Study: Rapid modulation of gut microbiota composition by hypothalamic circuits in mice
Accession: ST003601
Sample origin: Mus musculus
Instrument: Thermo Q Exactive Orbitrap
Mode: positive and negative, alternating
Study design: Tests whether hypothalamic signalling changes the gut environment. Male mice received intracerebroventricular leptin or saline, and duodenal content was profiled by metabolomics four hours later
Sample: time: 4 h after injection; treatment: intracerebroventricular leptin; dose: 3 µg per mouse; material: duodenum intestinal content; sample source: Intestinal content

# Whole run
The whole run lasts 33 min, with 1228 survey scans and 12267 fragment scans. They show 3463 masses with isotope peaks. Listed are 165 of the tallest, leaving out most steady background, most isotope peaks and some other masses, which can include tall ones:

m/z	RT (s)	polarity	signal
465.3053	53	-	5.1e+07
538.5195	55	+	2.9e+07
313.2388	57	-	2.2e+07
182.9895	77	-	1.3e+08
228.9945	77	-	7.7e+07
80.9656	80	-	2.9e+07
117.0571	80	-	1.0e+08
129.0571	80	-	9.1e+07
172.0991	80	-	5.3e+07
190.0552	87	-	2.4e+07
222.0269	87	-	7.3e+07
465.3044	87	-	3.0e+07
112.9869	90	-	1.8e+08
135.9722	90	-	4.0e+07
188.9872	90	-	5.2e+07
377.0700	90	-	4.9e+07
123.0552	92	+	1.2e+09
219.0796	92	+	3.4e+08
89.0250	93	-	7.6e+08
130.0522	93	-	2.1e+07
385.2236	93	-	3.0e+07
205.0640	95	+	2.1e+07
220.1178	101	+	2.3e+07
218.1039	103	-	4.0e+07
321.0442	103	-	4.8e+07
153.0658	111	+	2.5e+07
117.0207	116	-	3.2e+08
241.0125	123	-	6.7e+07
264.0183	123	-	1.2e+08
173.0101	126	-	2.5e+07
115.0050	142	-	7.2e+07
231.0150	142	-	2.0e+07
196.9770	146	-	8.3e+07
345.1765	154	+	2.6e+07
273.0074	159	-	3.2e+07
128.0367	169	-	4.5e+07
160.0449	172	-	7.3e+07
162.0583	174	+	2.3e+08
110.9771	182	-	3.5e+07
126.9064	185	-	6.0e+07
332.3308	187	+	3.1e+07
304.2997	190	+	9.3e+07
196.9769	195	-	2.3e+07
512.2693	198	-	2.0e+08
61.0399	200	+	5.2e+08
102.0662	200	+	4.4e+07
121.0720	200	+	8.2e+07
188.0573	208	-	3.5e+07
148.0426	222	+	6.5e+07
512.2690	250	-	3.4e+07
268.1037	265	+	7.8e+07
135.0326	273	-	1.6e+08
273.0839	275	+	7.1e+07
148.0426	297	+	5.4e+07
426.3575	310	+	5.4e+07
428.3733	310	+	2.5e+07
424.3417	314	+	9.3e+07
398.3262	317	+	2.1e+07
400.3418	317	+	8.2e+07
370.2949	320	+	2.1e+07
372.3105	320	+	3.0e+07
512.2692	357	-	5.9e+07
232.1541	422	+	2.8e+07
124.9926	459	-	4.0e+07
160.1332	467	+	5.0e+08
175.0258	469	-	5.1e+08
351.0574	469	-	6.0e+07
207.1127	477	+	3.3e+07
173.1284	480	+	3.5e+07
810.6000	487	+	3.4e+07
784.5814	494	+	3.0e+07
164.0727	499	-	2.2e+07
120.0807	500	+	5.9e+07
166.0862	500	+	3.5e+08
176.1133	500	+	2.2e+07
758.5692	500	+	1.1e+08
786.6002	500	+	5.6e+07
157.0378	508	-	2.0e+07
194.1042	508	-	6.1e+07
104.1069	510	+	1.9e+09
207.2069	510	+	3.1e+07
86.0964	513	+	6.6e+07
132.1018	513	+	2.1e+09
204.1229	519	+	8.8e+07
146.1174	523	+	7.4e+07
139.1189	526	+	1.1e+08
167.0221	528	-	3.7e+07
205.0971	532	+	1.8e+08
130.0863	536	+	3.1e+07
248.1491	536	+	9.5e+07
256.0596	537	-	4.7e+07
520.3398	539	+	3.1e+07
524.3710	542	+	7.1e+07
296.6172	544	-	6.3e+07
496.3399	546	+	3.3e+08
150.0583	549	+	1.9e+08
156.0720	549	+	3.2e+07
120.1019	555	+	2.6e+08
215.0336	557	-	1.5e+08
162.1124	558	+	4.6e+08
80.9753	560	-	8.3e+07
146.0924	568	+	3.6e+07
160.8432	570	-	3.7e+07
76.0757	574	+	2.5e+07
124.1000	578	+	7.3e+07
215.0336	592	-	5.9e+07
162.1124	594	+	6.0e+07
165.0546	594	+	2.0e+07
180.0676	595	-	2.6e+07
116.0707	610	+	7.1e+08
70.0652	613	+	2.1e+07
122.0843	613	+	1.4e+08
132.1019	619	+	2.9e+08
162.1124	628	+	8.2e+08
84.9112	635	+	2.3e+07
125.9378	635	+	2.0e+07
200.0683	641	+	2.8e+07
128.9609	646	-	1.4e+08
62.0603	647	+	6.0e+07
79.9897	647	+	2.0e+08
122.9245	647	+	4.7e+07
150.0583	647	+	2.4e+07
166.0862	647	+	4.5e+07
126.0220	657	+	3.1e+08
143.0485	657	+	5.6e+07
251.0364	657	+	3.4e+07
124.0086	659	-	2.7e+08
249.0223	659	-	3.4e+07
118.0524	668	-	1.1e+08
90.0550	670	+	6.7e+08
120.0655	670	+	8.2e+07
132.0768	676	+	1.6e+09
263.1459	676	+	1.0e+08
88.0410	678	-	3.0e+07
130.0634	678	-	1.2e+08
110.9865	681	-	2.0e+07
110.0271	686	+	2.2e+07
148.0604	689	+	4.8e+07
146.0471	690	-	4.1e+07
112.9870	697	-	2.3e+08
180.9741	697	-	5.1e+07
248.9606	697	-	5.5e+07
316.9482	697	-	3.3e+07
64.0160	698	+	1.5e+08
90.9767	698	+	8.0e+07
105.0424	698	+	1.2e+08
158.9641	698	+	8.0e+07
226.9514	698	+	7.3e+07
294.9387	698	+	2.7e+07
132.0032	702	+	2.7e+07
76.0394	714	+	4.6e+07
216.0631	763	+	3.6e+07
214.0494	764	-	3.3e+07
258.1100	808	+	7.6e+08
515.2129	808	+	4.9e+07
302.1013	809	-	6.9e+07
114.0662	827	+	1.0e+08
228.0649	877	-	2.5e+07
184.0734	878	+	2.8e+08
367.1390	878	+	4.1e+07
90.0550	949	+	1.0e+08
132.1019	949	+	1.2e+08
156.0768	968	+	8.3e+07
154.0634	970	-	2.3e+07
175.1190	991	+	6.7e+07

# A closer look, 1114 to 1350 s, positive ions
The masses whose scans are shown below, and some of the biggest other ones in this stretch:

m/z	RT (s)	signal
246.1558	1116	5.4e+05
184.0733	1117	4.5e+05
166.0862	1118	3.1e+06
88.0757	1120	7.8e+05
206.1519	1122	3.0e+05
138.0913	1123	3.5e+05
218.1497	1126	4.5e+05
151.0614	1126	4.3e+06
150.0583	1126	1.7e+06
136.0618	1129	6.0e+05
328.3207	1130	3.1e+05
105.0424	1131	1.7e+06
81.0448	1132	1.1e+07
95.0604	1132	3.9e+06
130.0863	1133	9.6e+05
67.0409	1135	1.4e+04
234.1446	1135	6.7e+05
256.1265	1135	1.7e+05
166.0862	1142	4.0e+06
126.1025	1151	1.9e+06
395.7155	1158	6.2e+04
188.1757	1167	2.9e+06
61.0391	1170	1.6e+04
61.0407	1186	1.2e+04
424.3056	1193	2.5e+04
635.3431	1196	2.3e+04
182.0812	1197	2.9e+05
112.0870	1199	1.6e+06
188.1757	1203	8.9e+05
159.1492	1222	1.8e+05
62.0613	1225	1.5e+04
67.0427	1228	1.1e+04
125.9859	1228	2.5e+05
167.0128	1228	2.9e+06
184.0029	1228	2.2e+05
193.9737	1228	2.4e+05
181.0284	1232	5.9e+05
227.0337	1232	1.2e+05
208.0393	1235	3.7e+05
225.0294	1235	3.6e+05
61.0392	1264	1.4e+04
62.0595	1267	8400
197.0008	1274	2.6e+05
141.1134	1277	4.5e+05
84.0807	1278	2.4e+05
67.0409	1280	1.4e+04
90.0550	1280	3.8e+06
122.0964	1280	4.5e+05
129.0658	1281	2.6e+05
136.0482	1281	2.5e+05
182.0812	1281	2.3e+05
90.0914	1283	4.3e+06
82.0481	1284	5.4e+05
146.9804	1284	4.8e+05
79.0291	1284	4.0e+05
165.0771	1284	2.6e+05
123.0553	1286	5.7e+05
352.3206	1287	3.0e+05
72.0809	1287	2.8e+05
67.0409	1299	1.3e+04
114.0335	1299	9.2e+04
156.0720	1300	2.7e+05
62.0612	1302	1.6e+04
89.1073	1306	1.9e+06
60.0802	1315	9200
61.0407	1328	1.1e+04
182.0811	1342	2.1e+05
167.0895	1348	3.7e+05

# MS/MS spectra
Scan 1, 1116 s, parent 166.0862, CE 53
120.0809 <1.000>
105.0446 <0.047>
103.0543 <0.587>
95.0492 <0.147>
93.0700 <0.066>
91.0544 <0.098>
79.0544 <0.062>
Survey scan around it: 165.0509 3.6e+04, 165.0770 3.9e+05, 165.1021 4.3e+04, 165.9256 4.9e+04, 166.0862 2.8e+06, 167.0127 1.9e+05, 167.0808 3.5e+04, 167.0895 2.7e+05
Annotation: C9H11NO2, seen as [M+H]+. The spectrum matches Phenylalanine, NC(Cc1ccccc1)C(=O)O (MSI level 2).
Annotated peaks:
120.0809: C8H10N+ phenylalanine immonium
103.0543: C8H7+ loss of CH5NO2
95.0492: C6H7O+ loss of C3H5NO
93.0700: C7H9+ from *Cc1ccccc1
91.0544: C7H7+ benzyl/tropylium
79.0544: C6H7+ from *c1ccccc1

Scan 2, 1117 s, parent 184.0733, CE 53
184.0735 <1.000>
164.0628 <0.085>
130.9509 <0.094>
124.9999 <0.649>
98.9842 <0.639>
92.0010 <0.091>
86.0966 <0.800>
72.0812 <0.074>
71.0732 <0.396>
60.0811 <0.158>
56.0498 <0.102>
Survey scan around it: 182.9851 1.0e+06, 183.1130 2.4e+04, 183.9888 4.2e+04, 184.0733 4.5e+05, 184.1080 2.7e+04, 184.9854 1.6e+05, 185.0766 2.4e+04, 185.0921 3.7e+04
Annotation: Composition C5H15NO4P+; not identified further.
Annotated peaks:
184.0735: C5H15NO4P+ precursor
124.9999: C2H6O4P+ loss of C3H9N
98.9842: H4O4P+ loss of C5H11N
86.0966: C5H12N+ loss of H3PO4
72.0812: C4H10N+ loss of CH5O4P
60.0811: C3H10N+ loss of C2H5O4P
56.0498: C3H6N+

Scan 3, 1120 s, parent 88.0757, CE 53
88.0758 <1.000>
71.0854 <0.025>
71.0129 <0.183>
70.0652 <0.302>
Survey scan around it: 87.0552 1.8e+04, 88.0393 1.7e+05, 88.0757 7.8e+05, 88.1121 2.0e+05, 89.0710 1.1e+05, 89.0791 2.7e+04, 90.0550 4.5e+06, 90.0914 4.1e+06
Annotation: Likely formula C4H9NO ([M+H]+, ion C4H10NO+).
Chance of each structure for C4H9NO [M+H]+:
2-(1-Aziridinyl)ethanol, OCCN1CC1, p=0.32
pyrrolidin-3-ol, OC1CCNC1, p=0.06
3-aminobutan-2-one, CC(=O)C(C)N, p=0.05
not listed, p=0.57
Annotated peaks:
88.0758: C4H10NO+ precursor
70.0652: C4H8N+ loss of H2O

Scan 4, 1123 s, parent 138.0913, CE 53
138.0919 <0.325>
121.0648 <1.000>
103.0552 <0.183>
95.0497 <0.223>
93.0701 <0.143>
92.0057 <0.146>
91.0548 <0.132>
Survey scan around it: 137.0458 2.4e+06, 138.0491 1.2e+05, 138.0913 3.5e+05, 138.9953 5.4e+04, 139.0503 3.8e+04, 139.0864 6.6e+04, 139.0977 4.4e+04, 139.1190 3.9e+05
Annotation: Composition C8H12NO+; not identified further. Likely class: Benzene and substituted derivatives.
Annotated peaks:
138.0919: C8H12NO+ precursor
121.0648: C8H9O+ loss of NH3
103.0552: C8H7+ loss of H2O + NH3
95.0497: C6H7O+ loss of C2H5N
93.0701: C7H9+ loss of CH3NO
91.0548: C7H7+ loss of CH5NO

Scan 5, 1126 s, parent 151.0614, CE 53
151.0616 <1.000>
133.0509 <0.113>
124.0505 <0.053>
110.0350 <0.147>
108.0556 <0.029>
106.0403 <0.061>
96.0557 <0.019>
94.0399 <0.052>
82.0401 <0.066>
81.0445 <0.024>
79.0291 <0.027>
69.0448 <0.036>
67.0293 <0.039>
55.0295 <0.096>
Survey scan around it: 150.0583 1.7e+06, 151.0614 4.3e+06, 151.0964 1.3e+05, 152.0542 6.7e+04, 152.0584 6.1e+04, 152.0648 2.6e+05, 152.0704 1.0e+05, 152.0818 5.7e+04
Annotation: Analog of Hypoxanthine (O=c1[nH]cnc2[nH]cnc12); mass difference +14.0157, +CH2. (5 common, 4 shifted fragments) Likely C6H6N4O, observed as [M+H]+. Treat the relationship as a lead only.
Annotated peaks:
151.0616: C6H7N4O+ precursor
133.0509: C6H5N4+ loss of H2O
124.0505: C5H6N3O+ loss of HCN
110.0350: C4H4N3O+ loss of C2H3N
108.0556: C5H6N3+ loss of HNCO
106.0403: C5H4N3+ loss of CH3NO
96.0557: C4H6N3+ loss of C2HNO
94.0399: C4H4N3+ loss of C2H3NO
82.0401: C3H4N3+ loss of C3H3NO
81.0445: C4H5N2+ loss of C2H2N2O
79.0291: C4H3N2+ loss of C2H4N2O
69.0448: C3H5N2+ loss of C3H2N2O
67.0293: C3H3N2+ loss of C3H4N2O
55.0295: C2H3N2+ loss of C4H4N2O

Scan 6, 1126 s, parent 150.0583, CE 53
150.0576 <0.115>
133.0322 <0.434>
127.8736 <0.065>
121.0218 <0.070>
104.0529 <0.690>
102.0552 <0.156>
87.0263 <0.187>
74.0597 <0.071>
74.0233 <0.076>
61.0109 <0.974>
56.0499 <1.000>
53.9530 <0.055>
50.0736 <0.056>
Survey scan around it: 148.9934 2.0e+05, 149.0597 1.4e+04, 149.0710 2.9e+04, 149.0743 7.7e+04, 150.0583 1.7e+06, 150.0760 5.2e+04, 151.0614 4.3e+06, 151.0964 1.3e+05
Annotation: Neutral formula C5H11NO2S ([M+H]+); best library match Methionine, SMILES CSCCC(N)C(=O)O. Class: Carboxylic acids and derivatives.
Annotated peaks:
150.0576: C5H12NO2S+ precursor
133.0322: C5H9O2S+ loss of NH3
104.0529: C4H10NS+ loss of CH2O2
102.0552: C4H8NO2+ loss of CH4S
87.0263: C4H7S+ loss of CH5NO2
74.0597: C3H8NO+ loss of C2H4OS
74.0233: C2H4NO2+ loss of C3H8S
61.0109: C2H5S+ loss of C3H7NO2
56.0499: C3H6N+ loss of C2H6O2S

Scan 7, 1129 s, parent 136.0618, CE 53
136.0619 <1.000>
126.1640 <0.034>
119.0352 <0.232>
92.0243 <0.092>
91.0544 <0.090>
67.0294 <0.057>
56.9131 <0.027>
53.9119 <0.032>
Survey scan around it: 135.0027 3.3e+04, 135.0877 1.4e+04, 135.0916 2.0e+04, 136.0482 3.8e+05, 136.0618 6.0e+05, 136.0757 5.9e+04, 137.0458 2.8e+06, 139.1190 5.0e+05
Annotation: Composition C5H6N5+; not identified further. Likely class: Imidazopyrimidines.
Annotated peaks:
136.0619: C5H6N5+ precursor
119.0352: C5H3N4+ loss of NH3
92.0243: C4H2N3+ loss of CH4N2
67.0294: C3H3N2+ loss of C2H3N3

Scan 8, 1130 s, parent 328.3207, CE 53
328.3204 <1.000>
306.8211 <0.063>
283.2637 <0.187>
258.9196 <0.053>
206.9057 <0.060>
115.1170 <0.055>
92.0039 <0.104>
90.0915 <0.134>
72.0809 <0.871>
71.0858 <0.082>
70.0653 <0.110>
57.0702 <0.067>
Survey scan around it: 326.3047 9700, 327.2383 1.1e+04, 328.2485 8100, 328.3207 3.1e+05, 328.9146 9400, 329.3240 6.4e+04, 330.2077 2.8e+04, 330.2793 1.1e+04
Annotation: Likely formula C20H41NO2 ([M+H]+, ion C20H42NO2+). Likely class: Fatty Acyls.
Chance of each structure for C20H41NO2 [M+H]+:
2-(dimethylamino)ethyl hexadecanoate, CCCCCCCCCCCCCCCC(=O)OCCN(C)C, p=0.16
1-(dimethylamino)ethyl hexadecanoate, CCCCCCCCCCCCCCCC(=O)OC(C)N(C)C, p=0.09
not listed, p=0.75
Annotated peaks:
328.3204: C20H42NO2+ precursor
283.2637: C18H35O2+ loss of C2H7N
90.0915: C4H12NO+
72.0809: C4H10N+
71.0858: C5H11+
70.0653: C4H8N+
57.0702: C4H9+

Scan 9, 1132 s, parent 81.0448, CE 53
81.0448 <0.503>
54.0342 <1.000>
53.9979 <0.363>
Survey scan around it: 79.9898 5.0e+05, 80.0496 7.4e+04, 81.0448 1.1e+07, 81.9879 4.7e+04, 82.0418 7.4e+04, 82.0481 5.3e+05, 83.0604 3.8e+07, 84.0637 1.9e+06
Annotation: Composition C4H5N2+; not identified further. Possibly formed in the source.
Annotated peaks:
81.0448: C4H5N2+ precursor
54.0342: C3H4N+ loss of HCN

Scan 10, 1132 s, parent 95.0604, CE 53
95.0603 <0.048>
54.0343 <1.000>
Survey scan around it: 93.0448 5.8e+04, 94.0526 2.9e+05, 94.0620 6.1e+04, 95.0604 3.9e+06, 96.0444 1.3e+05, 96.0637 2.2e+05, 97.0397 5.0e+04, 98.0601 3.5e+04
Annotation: Composition C5H7N2+; not identified further.
Annotated peaks:
95.0603: C5H7N2+ precursor
54.0343: C3H4N+ loss of C2H3N

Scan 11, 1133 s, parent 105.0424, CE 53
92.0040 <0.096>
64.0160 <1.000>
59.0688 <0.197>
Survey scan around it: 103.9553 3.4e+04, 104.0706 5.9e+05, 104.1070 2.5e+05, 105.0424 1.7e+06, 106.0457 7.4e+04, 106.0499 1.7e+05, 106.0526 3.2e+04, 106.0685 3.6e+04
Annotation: Composition C4H6N2Na+; not identified further. Another ion of the same compound would help confirm this.
Annotated peaks:
64.0160: C2H3NNa+ loss of C2H3N

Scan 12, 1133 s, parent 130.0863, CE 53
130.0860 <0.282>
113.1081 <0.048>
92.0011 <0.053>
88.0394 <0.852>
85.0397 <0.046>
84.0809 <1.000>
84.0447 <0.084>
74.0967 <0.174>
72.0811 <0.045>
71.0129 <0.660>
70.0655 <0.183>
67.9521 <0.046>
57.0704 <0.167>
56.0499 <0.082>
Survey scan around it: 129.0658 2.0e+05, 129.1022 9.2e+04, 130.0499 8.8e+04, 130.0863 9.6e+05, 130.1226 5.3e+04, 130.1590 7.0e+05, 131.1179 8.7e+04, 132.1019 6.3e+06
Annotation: Likely formula C6H11NO2 ([M+H]+, ion C6H12NO2+).
Chance of each structure for C6H11NO2 [M+H]+:
Pipecolic acid, O=C(O)C1CCCCN1, p=0.34
2-iminohexanoic acid, CCCCC(=N)C(=O)O, p=0.04
not listed, p=0.62
Annotated peaks:
130.0860: C6H12NO2+ precursor
88.0394: C3H6NO2+ loss of C3H6
84.0809: C5H10N+ loss of CH2O2
84.0447: C4H6NO+ loss of C2H6O
74.0967: C4H12N+ loss of C2O2
72.0811: C4H10N+ loss of C2H2O2
71.0129: C3H3O2+ loss of C3H9N
70.0655: C4H8N+ loss of C2H4O2
57.0704: C4H9+ loss of C2H3NO2
56.0499: C3H6N+ loss of C3H6O2

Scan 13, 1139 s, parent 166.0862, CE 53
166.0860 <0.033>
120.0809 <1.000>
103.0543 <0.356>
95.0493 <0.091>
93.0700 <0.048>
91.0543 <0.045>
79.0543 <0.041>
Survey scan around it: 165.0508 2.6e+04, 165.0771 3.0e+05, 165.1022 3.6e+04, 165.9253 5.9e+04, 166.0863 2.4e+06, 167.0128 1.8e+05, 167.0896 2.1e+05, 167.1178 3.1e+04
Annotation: Phenylalanine, C9H11NO2, [M+H]+, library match (level 2). SMILES NC(Cc1ccccc1)C(=O)O.
Annotated peaks:
166.0860: C9H12NO2+ precursor
120.0809: C8H10N+ phenylalanine immonium
103.0543: C8H7+ loss of CH5NO2
95.0493: C6H7O+ loss of C3H5NO
93.0700: C7H9+ from *Cc1ccccc1
91.0543: C7H7+ benzyl/tropylium
79.0543: C6H7+ from *c1ccccc1

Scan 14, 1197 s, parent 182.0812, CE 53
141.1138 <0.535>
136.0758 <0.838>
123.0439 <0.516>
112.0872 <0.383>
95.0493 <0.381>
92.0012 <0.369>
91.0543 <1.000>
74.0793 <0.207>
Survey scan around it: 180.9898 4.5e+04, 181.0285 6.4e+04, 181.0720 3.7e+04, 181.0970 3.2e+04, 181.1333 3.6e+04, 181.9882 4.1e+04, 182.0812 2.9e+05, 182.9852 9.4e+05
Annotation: Likely Tyrosine, NC(Cc1ccc(O)cc1)C(=O)O or a close isomer (C9H11NO3, [M+H]+). Likely class: Carboxylic acids and derivatives.
Chance of each structure for C9H11NO3 [M+H]+:
Tyrosine, NC(Cc1ccc(O)cc1)C(=O)O, p=0.42
not listed, p=0.58
Annotated peaks:
136.0758: C8H10NO+ loss of CH2O2
123.0439: C7H7O2+ loss of C2H5NO
95.0493: C6H7O+ loss of C3H5NO2
91.0543: C7H7+ loss of C2H5NO3

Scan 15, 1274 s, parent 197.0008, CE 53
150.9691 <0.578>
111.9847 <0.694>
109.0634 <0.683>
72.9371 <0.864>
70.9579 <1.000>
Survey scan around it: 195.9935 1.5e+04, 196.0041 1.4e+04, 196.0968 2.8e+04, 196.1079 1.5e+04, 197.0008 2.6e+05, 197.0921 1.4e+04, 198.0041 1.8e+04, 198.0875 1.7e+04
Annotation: Likely inorganic or metal-containing ion.

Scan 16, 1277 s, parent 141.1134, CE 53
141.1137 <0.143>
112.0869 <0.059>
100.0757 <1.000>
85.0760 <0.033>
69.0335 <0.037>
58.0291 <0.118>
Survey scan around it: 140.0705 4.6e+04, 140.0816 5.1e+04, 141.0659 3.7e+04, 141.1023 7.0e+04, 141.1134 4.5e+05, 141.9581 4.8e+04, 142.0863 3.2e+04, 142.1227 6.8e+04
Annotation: Composition C6H13N4+; not identified further.

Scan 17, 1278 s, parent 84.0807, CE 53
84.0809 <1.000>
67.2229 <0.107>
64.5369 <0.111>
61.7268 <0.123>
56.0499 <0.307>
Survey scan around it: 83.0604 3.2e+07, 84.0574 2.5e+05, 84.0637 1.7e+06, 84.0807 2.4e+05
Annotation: Composition C5H10N+; not identified further. This scan alone may not settle the call. The spectrum may be mixed.

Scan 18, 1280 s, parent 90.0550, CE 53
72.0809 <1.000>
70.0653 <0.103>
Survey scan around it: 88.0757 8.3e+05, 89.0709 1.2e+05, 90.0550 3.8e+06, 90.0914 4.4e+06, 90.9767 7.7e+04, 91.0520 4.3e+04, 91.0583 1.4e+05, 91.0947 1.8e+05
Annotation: Composition C3H8NO2+; not identified further. Much of the strong signal is not assigned to this ion. The spectrum may be mixed.

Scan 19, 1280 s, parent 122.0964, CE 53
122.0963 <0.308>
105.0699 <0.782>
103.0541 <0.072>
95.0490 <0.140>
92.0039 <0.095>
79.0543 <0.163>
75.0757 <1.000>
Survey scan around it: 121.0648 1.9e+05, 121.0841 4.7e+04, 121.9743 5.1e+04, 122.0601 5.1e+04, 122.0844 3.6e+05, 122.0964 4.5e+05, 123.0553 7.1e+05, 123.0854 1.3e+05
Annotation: Composition C8H12N+; not identified further. The spectrum may be mixed.

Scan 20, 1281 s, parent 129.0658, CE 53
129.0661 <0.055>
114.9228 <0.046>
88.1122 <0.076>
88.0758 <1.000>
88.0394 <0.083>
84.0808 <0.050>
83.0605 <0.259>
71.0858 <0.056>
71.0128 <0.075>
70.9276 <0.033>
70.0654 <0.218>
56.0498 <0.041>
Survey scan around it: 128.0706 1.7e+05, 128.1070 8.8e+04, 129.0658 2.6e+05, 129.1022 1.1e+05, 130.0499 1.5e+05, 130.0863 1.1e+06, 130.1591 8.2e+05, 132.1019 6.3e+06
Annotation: Likely formula C5H8N2O2 ([M+H]+, ion C5H9N2O2+). Much of the strong signal is not assigned to this ion.

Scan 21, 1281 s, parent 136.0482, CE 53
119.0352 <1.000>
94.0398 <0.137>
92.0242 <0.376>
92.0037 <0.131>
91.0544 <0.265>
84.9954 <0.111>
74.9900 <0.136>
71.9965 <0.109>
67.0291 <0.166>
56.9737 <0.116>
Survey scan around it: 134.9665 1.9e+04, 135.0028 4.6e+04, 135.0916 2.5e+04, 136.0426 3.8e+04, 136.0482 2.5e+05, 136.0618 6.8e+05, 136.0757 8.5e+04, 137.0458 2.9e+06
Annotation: Composition C4H7N3NaO+; not identified further. Another ion of the same compound would help confirm this. The spectrum may be mixed.

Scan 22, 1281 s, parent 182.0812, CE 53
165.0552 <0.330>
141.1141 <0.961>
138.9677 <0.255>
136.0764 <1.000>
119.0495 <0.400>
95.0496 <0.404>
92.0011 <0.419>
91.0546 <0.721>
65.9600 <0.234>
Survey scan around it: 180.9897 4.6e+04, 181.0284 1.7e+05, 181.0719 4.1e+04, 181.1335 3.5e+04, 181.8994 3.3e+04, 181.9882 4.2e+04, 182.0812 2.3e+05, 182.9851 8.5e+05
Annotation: [M+H]+ of C9H11NO3; a weak lead is Tyrosine, NC(Cc1ccc(O)cc1)C(=O)O or something close to it. Likely class: Carboxylic acids and derivatives.
Chance of each structure for C9H11NO3 [M+H]+:
Tyrosine, NC(Cc1ccc(O)cc1)C(=O)O, p=0.13
3-Hydroxyphenylalanine, NC(Cc1cccc(O)c1)C(=O)O, p=0.08
o-Tyrosine, NC(Cc1ccccc1O)C(=O)O, p=0.04
not listed, p=0.75
Annotated peaks:
165.0552: C9H9O3+ loss of NH3
136.0764: C8H10NO+ loss of CH2O2
119.0495: C8H7O+ loss of CH5NO2
95.0496: C6H7O+ loss of C3H5NO2
91.0546: C7H7+ loss of C2H5NO3

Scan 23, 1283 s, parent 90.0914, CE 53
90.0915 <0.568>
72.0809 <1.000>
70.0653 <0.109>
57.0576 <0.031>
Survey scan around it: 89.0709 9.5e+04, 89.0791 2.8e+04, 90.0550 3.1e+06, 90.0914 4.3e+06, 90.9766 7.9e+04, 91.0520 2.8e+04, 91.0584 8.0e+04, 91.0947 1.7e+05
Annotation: [M+H]+ of C4H11NO, probably Dimethylethanolamine, CN(C)CCO. Likely class: Organonitrogen compounds.
Chance of each structure for C4H11NO [M+H]+:
Dimethylethanolamine, CN(C)CCO, p=0.77
not listed, p=0.23
Annotated peaks:
90.0915: C4H12NO+ precursor
72.0809: C4H10N+ loss of H2O

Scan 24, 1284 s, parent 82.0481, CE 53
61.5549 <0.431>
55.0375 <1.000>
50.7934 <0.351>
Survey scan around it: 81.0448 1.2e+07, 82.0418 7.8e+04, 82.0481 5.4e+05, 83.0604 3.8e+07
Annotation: Composition C4H5N2+; not identified further. What was isolated is the M+1 isotope of that ion.

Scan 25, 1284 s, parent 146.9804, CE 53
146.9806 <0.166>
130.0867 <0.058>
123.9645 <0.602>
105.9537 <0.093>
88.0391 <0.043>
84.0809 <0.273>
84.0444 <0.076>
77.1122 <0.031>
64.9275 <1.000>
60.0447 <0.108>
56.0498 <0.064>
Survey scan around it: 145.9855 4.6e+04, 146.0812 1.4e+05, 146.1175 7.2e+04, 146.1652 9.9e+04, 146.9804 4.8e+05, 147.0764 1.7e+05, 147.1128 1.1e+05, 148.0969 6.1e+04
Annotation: Likely inorganic or metal-containing ion.

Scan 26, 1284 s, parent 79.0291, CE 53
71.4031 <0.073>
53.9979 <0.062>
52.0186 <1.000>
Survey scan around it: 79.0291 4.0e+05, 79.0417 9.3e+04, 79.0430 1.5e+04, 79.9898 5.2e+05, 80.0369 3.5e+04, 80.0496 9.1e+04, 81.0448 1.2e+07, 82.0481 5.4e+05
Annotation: Composition C4H3N2+; not identified further. This scan alone may not settle the call.
Annotated peaks:
52.0186: C3H2N+ loss of HCN

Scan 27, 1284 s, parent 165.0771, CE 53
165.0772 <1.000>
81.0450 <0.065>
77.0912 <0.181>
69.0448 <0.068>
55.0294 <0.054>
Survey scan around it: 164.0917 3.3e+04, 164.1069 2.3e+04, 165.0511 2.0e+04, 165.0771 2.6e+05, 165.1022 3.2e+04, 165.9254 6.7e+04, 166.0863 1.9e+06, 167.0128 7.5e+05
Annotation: Likely formula C7H8N4O ([M+H]+, ion C7H9N4O+). This scan alone may not settle the call.
Chance of each structure for C7H8N4O [M+H]+:
1,7-dimethylpurin-6-one, Cn1cnc2ncn(C)c2c1=O, p=0.08
6H-purin-6-one, 1,9-dihydro-1,9-dimethyl-, Cn1cnc2c(ncn2C)c1=O, p=0.06
6-methoxy-9-methylpurine, COc1ncnc2c1ncn2C, p=0.04
not listed, p=0.82
Annotated peaks:
165.0772: C7H9N4O+ precursor
81.0450: C4H5N2+ loss of C3H4N2O
69.0448: C3H5N2+ loss of C4H4N2O
55.0294: C2H3N2+ loss of C5H6N2O

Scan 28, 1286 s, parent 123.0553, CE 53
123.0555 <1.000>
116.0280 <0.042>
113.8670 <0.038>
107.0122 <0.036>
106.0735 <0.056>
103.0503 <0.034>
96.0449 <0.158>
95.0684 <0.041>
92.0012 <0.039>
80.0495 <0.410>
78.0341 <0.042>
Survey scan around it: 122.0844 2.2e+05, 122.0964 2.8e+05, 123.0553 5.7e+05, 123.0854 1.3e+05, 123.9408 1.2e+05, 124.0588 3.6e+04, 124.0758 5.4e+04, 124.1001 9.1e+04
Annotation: [M+H]+ of C6H6N2O; a weak lead is Nicotinamide, NC(=O)c1cccnc1 or something close to it. Likely class: Pyridines and derivatives.
Chance of each structure for C6H6N2O [M+H]+:
Nicotinamide, NC(=O)c1cccnc1, p=0.45
not listed, p=0.55
Annotated peaks:
123.0555: C6H7N2O+ precursor
96.0449: C5H6NO+ loss of HCN
80.0495: C5H6N+ loss of HNCO
78.0341: C5H4N+ loss of CH3NO

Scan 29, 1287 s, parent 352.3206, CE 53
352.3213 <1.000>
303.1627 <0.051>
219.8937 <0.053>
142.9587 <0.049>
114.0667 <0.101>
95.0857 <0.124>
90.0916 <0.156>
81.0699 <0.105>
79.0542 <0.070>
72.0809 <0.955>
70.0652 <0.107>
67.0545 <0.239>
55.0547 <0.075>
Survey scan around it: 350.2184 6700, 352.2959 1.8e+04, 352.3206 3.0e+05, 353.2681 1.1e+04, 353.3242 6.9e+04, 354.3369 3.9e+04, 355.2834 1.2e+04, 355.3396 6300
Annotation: [M+H]+ of C22H41NO2; a weak lead is 2-(dimethylamino)ethyl (9Z,12Z)-octadeca-9,12-dienoate, CCCCCC=CCC=CCCCCCCCC(=O)OCCN(C)C or something close to it. Likely class: Fatty Acyls.
Annotated peaks:
352.3213: C22H42NO2+ precursor
95.0857: C7H11+
90.0916: C4H12NO+
81.0699: C6H9+
79.0542: C6H7+
72.0809: C4H10N+
70.0652: C4H8N+
67.0545: C5H7+
55.0547: C4H7+

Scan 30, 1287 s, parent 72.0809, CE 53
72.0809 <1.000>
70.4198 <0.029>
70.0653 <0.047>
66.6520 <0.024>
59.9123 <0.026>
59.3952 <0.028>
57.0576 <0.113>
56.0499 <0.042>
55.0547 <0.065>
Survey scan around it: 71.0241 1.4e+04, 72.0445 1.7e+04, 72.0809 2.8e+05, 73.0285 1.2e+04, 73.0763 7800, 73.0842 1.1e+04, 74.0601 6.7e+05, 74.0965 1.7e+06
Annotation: Composition C4H10N+; not identified further. Possibly formed in the source.
Annotated peaks:
72.0809: C4H10N+ precursor
56.0499: C3H6N+ loss of CH4
55.0547: C4H7+ loss of NH3

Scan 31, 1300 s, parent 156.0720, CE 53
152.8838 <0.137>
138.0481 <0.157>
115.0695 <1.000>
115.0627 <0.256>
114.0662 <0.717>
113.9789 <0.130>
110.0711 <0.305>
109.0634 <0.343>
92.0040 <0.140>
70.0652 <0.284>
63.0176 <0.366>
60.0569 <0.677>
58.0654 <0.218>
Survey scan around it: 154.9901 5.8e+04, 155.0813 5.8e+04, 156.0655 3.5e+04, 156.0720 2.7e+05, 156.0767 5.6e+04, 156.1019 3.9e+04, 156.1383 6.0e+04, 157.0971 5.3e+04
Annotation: Formula: undetermined. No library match.

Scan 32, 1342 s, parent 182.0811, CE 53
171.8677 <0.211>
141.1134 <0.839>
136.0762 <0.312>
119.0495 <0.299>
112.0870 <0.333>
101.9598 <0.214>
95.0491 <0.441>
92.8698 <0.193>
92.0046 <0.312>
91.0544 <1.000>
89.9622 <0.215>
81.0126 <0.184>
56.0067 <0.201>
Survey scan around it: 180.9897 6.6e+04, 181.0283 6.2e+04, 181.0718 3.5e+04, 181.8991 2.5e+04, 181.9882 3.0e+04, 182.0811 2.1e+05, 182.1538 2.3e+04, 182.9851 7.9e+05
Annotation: Composition C9H12NO3+; not identified further. This scan alone may not settle the call.

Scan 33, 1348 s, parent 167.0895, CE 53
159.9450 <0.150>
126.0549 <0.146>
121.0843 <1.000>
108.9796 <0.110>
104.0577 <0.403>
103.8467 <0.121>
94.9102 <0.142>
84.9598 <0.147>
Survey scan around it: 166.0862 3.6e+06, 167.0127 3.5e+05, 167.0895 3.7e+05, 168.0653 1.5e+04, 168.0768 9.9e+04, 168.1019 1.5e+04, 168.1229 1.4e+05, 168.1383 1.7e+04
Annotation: Composition C9H12NO2+; not identified further. What was isolated is the M+1 isotope of that ion. The spectrum may be mixed.

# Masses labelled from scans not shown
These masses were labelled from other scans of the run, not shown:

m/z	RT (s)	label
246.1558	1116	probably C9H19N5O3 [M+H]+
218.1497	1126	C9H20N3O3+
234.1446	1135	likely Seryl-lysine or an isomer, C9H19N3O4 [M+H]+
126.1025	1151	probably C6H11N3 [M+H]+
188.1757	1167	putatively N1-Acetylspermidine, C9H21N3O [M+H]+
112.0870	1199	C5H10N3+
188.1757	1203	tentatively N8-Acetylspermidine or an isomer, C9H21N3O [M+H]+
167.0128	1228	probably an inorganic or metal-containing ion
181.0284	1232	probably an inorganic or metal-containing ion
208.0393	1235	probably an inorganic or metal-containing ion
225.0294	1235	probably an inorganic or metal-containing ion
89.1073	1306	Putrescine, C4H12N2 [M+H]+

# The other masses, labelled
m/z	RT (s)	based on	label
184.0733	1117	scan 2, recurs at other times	C5H15NO4P+ (perhaps background, or a peak's tail)
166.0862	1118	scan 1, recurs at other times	putatively Phenylalanine, C9H11NO2 [M+H]+ (perhaps background, or a peak's tail)
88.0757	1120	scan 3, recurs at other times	probably C4H9NO [M+H]+ (perhaps background, or a peak's tail)
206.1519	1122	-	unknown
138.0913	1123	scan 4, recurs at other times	C8H12NO+ (perhaps background, or a peak's tail)
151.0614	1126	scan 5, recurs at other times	probably C6H6N4O [M+H]+ (perhaps background, or a peak's tail)
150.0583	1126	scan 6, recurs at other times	putatively Methionine, C5H11NO2S [M+H]+ (perhaps background, or a peak's tail)
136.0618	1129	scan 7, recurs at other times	C5H6N5+ (perhaps background, or a peak's tail)
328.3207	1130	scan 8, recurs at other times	probably C20H41NO2 [M+H]+ (perhaps background, or a peak's tail)
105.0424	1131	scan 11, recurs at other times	probably C4H6N2Na+ (perhaps background, or a peak's tail)
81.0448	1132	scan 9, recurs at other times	C4H5N2+ (perhaps background, or a peak's tail)
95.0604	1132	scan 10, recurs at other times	C5H7N2+ (perhaps background, or a peak's tail)
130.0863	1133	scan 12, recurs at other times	probably C6H11NO2 [M+H]+ (perhaps background, or a peak's tail)
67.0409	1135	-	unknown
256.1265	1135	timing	probably [M+Na]+ of the molecule that gives 234.1446 (likely Seryl-lysine or an isomer)
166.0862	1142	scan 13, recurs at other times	putatively Phenylalanine, C9H11NO2 [M+H]+ (perhaps background, or a peak's tail)
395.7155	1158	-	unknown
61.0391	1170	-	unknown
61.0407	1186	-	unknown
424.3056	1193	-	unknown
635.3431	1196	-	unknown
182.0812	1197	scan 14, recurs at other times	likely Tyrosine or an isomer, C9H11NO3 [M+H]+ (perhaps background, or a peak's tail)
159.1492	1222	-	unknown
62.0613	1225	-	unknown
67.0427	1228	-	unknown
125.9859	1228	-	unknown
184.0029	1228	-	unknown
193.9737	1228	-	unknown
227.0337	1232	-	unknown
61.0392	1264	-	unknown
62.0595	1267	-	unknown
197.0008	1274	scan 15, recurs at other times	probably an inorganic or metal-containing ion (perhaps background, or a peak's tail)
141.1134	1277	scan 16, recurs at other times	probably C6H13N4+ (perhaps background, or a peak's tail)
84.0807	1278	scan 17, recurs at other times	probably C5H10N+ (the spectrum may be mixed) (perhaps background, or a peak's tail)
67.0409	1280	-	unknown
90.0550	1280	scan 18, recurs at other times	probably C3H8NO2+ (the spectrum may be mixed) (perhaps background, or a peak's tail)
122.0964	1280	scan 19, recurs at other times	probably C8H12N+ (the spectrum may be mixed) (perhaps background, or a peak's tail)
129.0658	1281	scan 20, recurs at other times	probably C5H8N2O2 [M+H]+ (the spectrum may be mixed) (perhaps background, or a peak's tail)
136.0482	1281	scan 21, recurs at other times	probably C4H7N3NaO+ (the spectrum may be mixed) (perhaps background, or a peak's tail)
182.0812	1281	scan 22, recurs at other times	tentatively Tyrosine or an isomer, C9H11NO3 [M+H]+ (perhaps background, or a peak's tail)
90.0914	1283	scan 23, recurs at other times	likely Dimethylethanolamine, C4H11NO [M+H]+ (perhaps background, or a peak's tail)
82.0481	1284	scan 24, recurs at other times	perhaps an isotope peak of C4H5N2+ (perhaps background, or a peak's tail)
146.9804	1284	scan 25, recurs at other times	probably an inorganic or metal-containing ion (perhaps background, or a peak's tail)
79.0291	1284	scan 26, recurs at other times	probably C4H3N2+ (perhaps background, or a peak's tail)
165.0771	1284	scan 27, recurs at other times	probably C7H8N4O [M+H]+ (perhaps background, or a peak's tail)
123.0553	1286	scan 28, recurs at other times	tentatively Nicotinamide or an isomer, C6H6N2O [M+H]+ (perhaps background, or a peak's tail)
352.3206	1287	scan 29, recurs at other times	tentatively 2-(dimethylamino)ethyl (9Z,12Z)-octadeca-9,12-dienoate or an isomer, C22H41NO2 [M+H]+ (perhaps background, or a peak's tail)
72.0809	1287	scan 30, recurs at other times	C4H10N+ (perhaps background, or a peak's tail)
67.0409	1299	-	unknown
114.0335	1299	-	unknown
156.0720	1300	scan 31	unknown
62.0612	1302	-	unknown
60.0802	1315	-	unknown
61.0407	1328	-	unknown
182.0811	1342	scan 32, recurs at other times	probably C9H12NO3+ (perhaps background, or a peak's tail)
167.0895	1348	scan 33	perhaps an isotope peak of C9H12NO2+

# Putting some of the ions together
- At 1135 s, 2 masses probably come from one molecule, likely Seryl-lysine or an isomer (C9H19N3O4): 234.1446 [M+H]+ and 256.1265 [M+Na]+.